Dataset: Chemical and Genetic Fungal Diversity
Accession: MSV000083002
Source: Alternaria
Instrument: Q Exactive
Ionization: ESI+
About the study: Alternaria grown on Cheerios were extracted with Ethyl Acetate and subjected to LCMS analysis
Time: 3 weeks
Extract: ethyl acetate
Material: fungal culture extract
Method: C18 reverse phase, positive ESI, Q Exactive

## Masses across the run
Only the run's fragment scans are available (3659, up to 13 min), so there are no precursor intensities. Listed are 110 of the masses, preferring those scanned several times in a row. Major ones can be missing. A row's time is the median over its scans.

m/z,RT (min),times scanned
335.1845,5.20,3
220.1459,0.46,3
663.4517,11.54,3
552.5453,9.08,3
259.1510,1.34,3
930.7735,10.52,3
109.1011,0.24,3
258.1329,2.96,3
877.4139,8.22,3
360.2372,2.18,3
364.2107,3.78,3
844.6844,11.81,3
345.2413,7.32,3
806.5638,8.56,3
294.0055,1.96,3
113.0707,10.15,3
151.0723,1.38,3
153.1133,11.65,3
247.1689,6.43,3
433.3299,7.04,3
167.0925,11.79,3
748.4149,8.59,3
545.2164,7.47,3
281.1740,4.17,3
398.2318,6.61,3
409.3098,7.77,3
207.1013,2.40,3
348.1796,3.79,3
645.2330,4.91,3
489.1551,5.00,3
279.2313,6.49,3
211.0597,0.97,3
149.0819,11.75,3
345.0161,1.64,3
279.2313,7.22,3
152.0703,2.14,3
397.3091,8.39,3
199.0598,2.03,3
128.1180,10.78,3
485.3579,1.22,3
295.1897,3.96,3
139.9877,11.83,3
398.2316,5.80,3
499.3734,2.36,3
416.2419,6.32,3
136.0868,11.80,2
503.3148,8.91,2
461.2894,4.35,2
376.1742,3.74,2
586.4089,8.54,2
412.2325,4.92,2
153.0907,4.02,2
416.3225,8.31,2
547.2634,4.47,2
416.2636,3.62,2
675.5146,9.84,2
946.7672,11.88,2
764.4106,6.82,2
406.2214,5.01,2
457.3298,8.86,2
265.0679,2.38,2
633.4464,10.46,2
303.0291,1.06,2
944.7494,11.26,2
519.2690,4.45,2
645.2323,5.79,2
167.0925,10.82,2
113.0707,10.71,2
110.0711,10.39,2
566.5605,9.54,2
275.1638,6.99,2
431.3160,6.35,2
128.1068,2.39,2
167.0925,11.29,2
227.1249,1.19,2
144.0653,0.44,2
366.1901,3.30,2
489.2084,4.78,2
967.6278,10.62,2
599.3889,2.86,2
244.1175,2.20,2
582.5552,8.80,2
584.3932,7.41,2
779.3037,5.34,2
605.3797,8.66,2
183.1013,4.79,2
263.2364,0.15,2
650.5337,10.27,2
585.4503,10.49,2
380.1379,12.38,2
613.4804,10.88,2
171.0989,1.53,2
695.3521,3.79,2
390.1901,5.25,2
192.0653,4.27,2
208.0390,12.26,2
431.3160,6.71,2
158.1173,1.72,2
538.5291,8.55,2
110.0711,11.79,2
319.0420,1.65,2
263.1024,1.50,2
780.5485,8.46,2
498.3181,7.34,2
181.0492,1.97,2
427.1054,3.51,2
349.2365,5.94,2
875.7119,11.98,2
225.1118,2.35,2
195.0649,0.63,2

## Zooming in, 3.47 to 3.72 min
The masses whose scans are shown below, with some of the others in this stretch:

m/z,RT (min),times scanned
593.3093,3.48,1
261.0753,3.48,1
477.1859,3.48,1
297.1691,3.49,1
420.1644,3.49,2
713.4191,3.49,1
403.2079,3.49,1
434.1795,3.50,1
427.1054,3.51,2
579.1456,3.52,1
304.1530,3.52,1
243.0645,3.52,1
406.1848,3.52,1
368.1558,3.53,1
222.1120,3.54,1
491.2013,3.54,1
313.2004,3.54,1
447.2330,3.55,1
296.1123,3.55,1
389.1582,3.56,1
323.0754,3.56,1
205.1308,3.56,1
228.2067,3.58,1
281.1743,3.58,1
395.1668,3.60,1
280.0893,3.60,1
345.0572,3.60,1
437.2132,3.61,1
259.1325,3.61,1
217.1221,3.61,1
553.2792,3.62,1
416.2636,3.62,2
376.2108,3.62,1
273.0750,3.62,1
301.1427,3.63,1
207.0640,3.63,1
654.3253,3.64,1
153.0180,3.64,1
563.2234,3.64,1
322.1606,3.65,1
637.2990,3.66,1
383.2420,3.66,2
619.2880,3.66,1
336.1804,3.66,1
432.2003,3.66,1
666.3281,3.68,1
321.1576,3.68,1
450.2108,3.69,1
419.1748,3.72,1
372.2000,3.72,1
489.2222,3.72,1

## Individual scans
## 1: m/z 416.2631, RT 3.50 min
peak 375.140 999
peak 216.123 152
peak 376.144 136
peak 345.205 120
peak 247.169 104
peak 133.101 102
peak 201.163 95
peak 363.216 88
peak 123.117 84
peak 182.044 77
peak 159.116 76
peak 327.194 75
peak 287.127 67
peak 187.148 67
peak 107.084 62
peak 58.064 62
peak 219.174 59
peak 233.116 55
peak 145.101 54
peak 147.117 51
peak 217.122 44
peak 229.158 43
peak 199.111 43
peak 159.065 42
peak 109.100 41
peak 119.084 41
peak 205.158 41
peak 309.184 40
Ion formula probably C21H38NO7+. A better scan would help confirm this. Some main peaks are unassigned, so the spectrum may be mixed.

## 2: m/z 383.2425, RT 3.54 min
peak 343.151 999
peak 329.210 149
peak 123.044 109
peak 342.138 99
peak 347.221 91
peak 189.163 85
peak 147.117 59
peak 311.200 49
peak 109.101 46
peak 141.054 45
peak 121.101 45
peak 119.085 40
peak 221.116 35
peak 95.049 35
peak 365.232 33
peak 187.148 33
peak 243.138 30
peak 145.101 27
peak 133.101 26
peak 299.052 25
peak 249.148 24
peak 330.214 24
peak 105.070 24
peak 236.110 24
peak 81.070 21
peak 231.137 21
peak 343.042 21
Likely formula C21H34O6 ([M+H]+, ion C21H35O6+). Some main peaks are unassigned, so the spectrum may be mixed.

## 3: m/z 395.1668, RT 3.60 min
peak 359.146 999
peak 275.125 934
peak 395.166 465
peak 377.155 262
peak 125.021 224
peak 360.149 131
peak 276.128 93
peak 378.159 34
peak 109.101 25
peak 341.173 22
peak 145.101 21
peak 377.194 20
Likely formula C18H28O8 ([M+Na]+, ion C18H28NaO8+).
Peak formulas, by exact mass: 395.166: precursor; 377.155: C18H26NaO7+; 275.125: C14H20NaO4+; 125.021: C4H6NaO3+

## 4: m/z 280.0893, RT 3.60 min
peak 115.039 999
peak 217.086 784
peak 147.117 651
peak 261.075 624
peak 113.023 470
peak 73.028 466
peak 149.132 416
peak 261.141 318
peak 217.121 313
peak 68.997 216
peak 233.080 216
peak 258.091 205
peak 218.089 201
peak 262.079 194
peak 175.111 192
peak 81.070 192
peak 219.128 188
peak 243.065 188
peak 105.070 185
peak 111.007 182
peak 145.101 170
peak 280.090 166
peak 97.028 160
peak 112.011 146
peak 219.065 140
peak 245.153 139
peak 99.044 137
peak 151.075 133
By mass alone: 115.039 C5H7O3+, 113.023 C5H5O3+, 111.007 C5H3O3+, 99.044 C5H7O2+, 97.028 C5H5O2+, 73.028 C3H5O2+.

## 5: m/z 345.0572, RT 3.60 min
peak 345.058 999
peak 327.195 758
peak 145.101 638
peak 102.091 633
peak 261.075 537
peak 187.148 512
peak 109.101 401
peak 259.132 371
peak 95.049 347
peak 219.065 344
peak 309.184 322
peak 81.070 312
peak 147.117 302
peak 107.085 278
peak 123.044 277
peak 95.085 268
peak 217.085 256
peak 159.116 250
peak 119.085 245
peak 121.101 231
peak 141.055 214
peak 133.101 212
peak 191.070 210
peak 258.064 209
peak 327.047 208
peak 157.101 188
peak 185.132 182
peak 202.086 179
Precursor loses H2O to 327.047. By mass alone: 141.055 C7H9O3+, 123.044 C7H7O2+, 121.101 C9H13+, 119.085 C9H11+, 109.101 C8H13+, 107.085 C8H11+, 102.091 C5H12NO+, 95.085 C7H11+, 95.049 C6H7O+, 81.070 C6H9+.

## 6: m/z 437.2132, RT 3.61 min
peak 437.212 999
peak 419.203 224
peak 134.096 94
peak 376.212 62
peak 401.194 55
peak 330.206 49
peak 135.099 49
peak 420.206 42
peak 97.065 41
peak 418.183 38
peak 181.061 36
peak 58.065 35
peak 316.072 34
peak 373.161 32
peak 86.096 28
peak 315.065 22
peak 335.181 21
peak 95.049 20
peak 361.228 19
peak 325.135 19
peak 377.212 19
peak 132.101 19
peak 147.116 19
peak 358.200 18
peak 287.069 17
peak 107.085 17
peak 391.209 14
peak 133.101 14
Precursor loses H2O to 419.203. By mass alone: 134.096 C9H12N+, 107.085 C8H11+, 97.065 C6H9O+, 95.049 C6H7O+, 86.096 C5H12N+, 58.065 C3H8N+.

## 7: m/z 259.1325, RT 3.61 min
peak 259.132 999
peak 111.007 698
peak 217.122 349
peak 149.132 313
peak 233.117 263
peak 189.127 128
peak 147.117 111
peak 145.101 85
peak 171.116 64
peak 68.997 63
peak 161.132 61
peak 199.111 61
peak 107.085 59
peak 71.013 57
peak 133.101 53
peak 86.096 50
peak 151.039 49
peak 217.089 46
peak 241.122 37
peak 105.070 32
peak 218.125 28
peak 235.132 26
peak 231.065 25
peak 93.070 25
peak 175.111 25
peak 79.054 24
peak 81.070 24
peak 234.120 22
The ion is C16H19O3+.
Peak formulas, by exact mass: 259.132: precursor; 241.122: C16H17O2+; 233.117: C14H17O3+; 217.122: C14H17O2+; 199.111: C14H15O+; 189.127: C13H17O+; 171.116: C13H15+; 161.132: C12H17+; 151.039: C8H7O3+; 147.117: C11H15+; 145.101: C11H13+; 111.007: C5H3O3+; 107.085: C8H11+; 105.070: C8H9+; 71.013: C3H3O2+; 68.997: C3HO2+

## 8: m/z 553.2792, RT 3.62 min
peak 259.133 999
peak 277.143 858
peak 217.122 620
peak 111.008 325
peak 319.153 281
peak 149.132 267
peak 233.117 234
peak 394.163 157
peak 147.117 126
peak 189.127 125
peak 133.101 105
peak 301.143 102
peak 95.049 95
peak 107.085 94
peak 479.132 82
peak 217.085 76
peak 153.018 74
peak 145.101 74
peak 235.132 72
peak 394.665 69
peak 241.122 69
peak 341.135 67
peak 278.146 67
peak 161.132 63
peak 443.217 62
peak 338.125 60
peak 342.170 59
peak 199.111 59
The ion at 277.143 would be the monomer if this is a proton-bound dimer. Tentative formulas, best first: C32H41O8+, score 0.52. Under C32H41O8+: fragment formulas: 319.153 C18H23O5+, 301.143 C18H21O4+, 277.143 C16H21O4+, 259.133 C16H19O3+, 241.122 C16H17O2+, 235.132 C14H19O3+, 233.117 C14H17O3+, 217.122 C14H17O2+, 217.085 C13H13O3+, 199.111 C14H15O+, 189.127 C13H17O+, 161.132 C12H17+, 153.018 C7H5O4+, 149.132 C11H17+, 147.117 C11H15+, 145.101 C11H13+, 111.008 C5H3O3+, 107.085 C8H11+, 95.049 C6H7O+.

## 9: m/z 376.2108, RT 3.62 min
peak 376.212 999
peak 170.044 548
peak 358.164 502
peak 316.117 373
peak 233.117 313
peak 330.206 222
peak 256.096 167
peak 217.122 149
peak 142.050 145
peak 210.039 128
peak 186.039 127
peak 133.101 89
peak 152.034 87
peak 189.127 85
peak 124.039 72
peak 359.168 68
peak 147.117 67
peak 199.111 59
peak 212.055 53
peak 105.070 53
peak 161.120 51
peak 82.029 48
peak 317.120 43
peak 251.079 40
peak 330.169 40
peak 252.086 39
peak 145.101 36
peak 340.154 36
Ion formula probably C21H30NO5+.
Peak formulas, by exact mass: 376.212: precursor; 330.206: C20H28NO3+; 330.169: C19H24NO4+; 252.086: C12H14NO5+; 233.117: C14H17O3+; 217.122: C14H17O2+; 212.055: C9H10NO5+; 210.039: C9H8NO5+; 199.111: C14H15O+; 189.127: C13H17O+; 186.039: C7H8NO5+; 170.044: C7H8NO4+; 152.034: C7H6NO3+; 147.117: C11H15+; 145.101: C11H13+; 142.050: C6H8NO3+; 124.039: C6H6NO2+; 105.070: C8H9+; 82.029: C4H4NO+

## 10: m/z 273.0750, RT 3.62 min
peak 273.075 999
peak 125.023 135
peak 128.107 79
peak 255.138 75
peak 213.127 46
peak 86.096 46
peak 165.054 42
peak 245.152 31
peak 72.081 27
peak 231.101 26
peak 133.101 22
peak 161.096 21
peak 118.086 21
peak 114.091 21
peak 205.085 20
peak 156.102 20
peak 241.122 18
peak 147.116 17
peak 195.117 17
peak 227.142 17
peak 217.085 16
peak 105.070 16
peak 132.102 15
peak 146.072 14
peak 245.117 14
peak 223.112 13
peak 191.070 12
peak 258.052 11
By mass alone: 156.102 C8H14NO2+, 132.102 C6H14NO2+, 128.107 C7H14NO+, 125.023 C6H5O3+, 118.086 C5H12NO2+, 114.091 C6H12NO+, 105.070 C8H9+, 86.096 C5H12N+, 72.081 C4H10N+.

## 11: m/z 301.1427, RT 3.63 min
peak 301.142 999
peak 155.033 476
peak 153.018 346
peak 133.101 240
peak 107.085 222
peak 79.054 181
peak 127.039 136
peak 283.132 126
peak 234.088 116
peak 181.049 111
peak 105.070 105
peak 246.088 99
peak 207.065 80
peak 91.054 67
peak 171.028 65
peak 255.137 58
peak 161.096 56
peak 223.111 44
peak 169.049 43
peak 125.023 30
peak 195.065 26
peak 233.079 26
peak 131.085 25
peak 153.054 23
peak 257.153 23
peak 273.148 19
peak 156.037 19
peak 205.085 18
The ion is C18H21O4+.
Peak formulas, by exact mass: 301.142: precursor; 283.132: C18H19O3+; 273.148: C17H21O3+; 257.153: C17H21O2+; 255.137: C17H19O2+; 246.088: C14H14O4+•; 234.088: C13H14O4+•; 223.111: C16H15O+; 207.065: C11H11O4+; 195.065: C10H11O4+; 181.049: C9H9O4+; 169.049: C8H9O4+; 161.096: C11H13O+; 155.033: C7H7O4+; 153.054: C8H9O3+; 153.018: C7H5O4+; 131.085: C10H11+; 127.039: C6H7O3+; 125.023: C6H5O3+; 107.085: C8H11+; 105.070: C8H9+; 91.054: C7H7+; 79.054: C6H7+

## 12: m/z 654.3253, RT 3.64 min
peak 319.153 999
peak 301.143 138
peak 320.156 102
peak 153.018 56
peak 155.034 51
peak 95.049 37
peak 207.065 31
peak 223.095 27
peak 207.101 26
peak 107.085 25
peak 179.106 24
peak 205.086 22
Likely formula C18H22O5 ([2M+NH4]+, ion C36H48NO10+). This ion alone may not settle the call.
Peak formulas, by exact mass: 319.153: C18H23O5+; 301.143: C18H21O4+; 155.034: C7H7O4+; 153.018: C7H5O4+

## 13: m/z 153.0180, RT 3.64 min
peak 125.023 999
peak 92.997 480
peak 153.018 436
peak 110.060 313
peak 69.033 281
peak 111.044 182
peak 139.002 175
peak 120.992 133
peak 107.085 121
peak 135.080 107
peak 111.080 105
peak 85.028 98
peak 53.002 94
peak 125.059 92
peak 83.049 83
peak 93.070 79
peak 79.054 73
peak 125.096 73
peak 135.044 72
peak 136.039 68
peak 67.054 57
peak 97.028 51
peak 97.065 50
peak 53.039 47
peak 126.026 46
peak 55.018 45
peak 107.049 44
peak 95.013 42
The ion is C7H5O4+.
Peak formulas, by exact mass: 153.018: precursor; 125.023: C6H5O3+; 97.028: C5H5O2+; 95.013: C5H3O2+; 69.033: C4H5O+; 55.018: C3H3O+; 53.039: C4H5+; 53.002: C3HO+

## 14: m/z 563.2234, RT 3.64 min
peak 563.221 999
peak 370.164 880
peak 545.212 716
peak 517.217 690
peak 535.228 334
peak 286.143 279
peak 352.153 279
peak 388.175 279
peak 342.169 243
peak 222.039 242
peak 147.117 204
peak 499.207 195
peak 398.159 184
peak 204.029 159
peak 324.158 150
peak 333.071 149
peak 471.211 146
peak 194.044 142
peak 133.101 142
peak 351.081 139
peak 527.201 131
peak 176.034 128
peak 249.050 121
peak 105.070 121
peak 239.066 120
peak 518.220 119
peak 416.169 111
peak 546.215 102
Tentative formulas, best first: C27H35N2O11+, score 0.52; C28H39N2O6S2+, score 0.11. The first would be C27H34N2O11 as [M+H]+. Under C27H35N2O11+: fragment formulas: 545.212 C27H33N2O10+, 535.228 C26H35N2O10+, 527.201 C27H31N2O9+, 517.217 C26H33N2O9+, 499.207 C26H31N2O8+, 471.211 C25H31N2O7+, 416.169 C22H26NO7+, 398.159 C22H24NO6+, 388.175 C21H26NO6+, 370.164 C21H24NO5+, 352.153 C21H22NO4+, 351.081 C15H15N2O8+, 342.169 C20H24NO4+, 333.071 C15H13N2O7+, 324.158 C20H22NO3+, 286.143 C17H20NO3+, 249.050 C11H9N2O5+, 239.066 C10H11N2O5+, 222.039 C10H8NO5+, 204.029 C10H6NO4+, 194.044 C9H8NO4+, 176.034 C9H6NO3+, 147.117 C11H15+, 105.070 C8H9+. Precursor loses CO to 535.228, CH2O2 + H2O to 499.207.

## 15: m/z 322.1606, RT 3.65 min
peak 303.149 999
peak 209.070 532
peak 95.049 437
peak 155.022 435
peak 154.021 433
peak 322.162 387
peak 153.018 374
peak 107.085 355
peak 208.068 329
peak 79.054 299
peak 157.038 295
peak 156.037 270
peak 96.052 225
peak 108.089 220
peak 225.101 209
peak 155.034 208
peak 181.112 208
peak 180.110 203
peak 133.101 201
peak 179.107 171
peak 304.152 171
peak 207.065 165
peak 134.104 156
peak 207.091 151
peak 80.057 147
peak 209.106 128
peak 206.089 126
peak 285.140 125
Ion formula probably C15H25NNaO5+. A better scan would help confirm this.

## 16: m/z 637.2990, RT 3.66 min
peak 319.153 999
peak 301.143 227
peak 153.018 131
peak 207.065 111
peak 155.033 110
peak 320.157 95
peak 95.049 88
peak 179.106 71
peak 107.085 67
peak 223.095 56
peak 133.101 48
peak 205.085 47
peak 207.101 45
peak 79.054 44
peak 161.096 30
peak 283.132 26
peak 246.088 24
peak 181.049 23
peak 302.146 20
Comes out with scan 12, and the two masses fit one molecule, C18H22O5, as [2M+NH4]+ there and [2M+H]+ here. That would make the ion C36H45O10+.
Peak formulas, by exact mass: 319.153: C18H23O5+; 301.143: C18H21O4+; 223.095: C12H15O4+; 207.101: C12H15O3+; 207.065: C11H11O4+; 205.085: C12H13O3+; 179.106: C11H15O2+; 155.033: C7H7O4+; 153.018: C7H5O4+; 107.085: C8H11+; 95.049: C6H7O+; 79.054: C6H7+

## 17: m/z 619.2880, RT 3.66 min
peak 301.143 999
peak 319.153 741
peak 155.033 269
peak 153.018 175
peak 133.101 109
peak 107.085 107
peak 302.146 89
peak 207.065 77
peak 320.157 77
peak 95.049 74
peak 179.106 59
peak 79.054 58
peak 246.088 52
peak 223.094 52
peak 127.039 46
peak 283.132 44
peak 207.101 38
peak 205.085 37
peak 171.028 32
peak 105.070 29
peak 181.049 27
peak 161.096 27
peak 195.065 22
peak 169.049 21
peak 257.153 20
By mass alone: 155.033 C7H7O4+, 107.085 C8H11+, 95.049 C6H7O+, 79.054 C6H7+.

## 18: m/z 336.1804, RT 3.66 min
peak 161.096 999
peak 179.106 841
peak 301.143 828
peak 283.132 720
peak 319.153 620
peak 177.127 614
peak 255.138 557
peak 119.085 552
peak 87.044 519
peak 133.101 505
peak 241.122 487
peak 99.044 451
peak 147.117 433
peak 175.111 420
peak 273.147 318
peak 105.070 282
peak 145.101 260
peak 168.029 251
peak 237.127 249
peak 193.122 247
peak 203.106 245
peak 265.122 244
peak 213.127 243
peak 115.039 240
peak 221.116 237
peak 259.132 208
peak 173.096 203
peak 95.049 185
Ion formula probably C18H26NO5+.
Peak formulas, by exact mass: 319.153: C18H23O5+; 301.143: C18H21O4+; 283.132: C18H19O3+; 273.147: C17H21O3+; 265.122: C18H17O2+; 259.132: C16H19O3+; 255.138: C17H19O2+; 241.122: C16H17O2+; 237.127: C17H17O+; 221.116: C13H17O3+; 213.127: C15H17O+; 203.106: C13H15O2+; 193.122: C12H17O2+; 179.106: C11H15O2+; 177.127: C12H17O+; 175.111: C12H15O+; 173.096: C12H13O+; 168.029: C7H6NO4+; 161.096: C11H13O+; 147.117: C11H15+; 145.101: C11H13+; 119.085: C9H11+; 115.039: C5H7O3+; 105.070: C8H9+; 99.044: C5H7O2+; 95.049: C6H7O+; 87.044: C4H7O2+

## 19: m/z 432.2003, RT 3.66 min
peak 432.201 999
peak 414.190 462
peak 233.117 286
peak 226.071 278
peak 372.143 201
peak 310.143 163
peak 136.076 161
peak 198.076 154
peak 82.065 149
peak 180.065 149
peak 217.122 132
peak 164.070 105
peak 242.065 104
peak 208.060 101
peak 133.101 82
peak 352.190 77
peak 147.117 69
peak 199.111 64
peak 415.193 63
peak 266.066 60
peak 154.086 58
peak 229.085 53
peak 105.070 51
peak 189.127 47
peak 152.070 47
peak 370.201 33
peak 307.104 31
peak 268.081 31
The ion is C23H30NO7+.
Peak formulas, by exact mass: 432.201: precursor; 414.190: C23H28NO6+; 372.143: C20H22NO6+; 370.201: C22H28NO4+; 352.190: C22H26NO3+; 310.143: C19H20NO3+; 268.081: C12H14NO6+; 266.066: C12H12NO6+; 242.065: C10H12NO6+; 233.117: C14H17O3+; 229.085: C14H13O3+; 226.071: C10H12NO5+; 217.122: C14H17O2+; 208.060: C10H10NO4+; 199.111: C14H15O+; 198.076: C9H12NO4+; 189.127: C13H17O+; 180.065: C9H10NO3+; 164.070: C9H10NO2+; 154.086: C8H12NO2+; 152.070: C8H10NO2+; 147.117: C11H15+; 136.076: C8H10NO+; 105.070: C8H9+; 82.065: C5H8N+

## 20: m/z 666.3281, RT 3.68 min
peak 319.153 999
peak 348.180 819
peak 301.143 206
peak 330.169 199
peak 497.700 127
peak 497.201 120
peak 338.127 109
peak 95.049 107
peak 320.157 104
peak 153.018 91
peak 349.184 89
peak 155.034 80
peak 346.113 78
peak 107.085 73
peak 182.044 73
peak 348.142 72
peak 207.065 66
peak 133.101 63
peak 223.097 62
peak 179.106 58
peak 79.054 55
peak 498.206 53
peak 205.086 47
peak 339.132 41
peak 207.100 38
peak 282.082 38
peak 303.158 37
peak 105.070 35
By mass alone: 155.034 C7H7O4+, 107.085 C8H11+, 95.049 C6H7O+, 79.054 C6H7+.

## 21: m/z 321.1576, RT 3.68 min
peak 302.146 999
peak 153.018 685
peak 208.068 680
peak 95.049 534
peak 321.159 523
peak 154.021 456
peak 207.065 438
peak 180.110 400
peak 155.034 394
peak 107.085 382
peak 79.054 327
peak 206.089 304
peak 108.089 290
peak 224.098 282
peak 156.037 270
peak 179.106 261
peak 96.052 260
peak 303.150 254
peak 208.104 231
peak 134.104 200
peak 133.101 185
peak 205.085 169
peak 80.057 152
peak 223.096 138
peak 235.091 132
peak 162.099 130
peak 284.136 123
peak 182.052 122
By mass alone: 107.085 C8H11+, 95.049 C6H7O+, 79.054 C6H7+.

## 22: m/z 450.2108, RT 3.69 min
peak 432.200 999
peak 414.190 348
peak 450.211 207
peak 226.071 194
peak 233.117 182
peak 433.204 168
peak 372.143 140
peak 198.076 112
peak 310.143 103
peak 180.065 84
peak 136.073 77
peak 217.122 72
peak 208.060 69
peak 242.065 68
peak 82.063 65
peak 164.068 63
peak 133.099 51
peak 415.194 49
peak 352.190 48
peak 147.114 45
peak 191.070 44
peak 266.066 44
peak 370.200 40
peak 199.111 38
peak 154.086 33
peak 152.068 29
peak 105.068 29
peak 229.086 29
Likely formula C23H31NO8 ([M+H]+, ion C23H32NO8+).
Peak formulas, by exact mass: 450.211: precursor; 432.200: C23H30NO7+; 414.190: C23H28NO6+; 372.143: C20H22NO6+; 370.200: C22H28NO4+; 352.190: C22H26NO3+; 266.066: C12H12NO6+; 242.065: C10H12NO6+; 233.117: C14H17O3+; 226.071: C10H12NO5+; 217.122: C14H17O2+; 208.060: C10H10NO4+; 198.076: C9H12NO4+; 191.070: C11H11O3+; 180.065: C9H10NO3+

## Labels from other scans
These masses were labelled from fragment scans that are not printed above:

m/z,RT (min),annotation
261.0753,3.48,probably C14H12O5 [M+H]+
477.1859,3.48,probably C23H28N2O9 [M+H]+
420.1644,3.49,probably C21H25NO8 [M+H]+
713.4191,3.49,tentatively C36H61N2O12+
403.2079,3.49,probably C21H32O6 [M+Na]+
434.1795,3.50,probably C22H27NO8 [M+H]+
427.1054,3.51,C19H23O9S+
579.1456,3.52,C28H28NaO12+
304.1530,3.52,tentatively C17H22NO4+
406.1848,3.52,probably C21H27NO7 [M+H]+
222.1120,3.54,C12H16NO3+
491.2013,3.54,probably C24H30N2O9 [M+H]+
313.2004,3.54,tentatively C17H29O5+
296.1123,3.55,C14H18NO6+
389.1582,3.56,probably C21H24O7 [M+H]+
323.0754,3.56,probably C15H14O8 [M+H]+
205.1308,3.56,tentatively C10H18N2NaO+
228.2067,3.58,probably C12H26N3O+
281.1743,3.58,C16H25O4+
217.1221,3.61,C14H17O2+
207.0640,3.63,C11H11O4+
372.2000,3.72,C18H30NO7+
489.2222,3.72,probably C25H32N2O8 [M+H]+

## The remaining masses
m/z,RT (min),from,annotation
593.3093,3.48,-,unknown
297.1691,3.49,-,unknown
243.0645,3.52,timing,probably [M+H-H2O]+ of the molecule that gives 261.0753 (C14H12O5)
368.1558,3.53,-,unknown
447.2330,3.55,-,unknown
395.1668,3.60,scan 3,probably C18H28O8 [M+Na]+
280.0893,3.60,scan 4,unknown
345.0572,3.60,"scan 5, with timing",probably [M+Na]+ of the molecule that gives 323.0754 (C15H14O8)
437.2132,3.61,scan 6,unknown
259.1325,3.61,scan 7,C16H19O3+
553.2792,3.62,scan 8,unknown
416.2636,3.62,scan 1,tentatively C21H38NO7+ (the spectrum may be mixed)
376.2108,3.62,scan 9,tentatively C21H30NO5+
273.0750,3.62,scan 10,unknown
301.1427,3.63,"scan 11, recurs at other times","C18H21O4+ (perhaps background, or a peak's tail)"
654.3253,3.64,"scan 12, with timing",probably [2M+NH4]+ of the molecule that gives 637.2990 (C18H22O5)
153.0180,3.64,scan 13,C7H5O4+
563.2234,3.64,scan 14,unknown
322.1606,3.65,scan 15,tentatively C15H25NNaO5+
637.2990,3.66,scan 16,probably C18H22O5 [2M+H]+
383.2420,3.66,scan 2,probably C21H34O6 [M+H]+ (the spectrum may be mixed)
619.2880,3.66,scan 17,unknown
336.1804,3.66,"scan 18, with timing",probably [M+NH4]+ of the molecule that gives 637.2990 (C18H22O5)
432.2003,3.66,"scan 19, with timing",probably [M+H-H2O]+ of the molecule that gives 450.2108 (C23H31NO8)
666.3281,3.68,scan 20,unknown
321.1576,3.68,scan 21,unknown
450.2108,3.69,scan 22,probably C23H31NO8 [M+H]+
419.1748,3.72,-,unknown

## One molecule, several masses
- At 3.48 min, 2 masses probably come from one molecule, C14H12O5: 261.0753 [M+H]+ and 243.0645 [M+H-H2O]+.
- At 3.56 min, 2 masses probably come from one molecule, C15H14O8: 323.0754 [M+H]+ and 345.0572 [M+Na]+.
- At 3.66 min, 3 masses probably come from one molecule, C18H22O5: 637.2990 [2M+H]+, 336.1804 [M+NH4]+ and 654.3253 [2M+NH4]+.
- At 3.69 min, 2 masses probably come from one molecule, C23H31NO8: 450.2108 [M+H]+ and 432.2003 [M+H-H2O]+.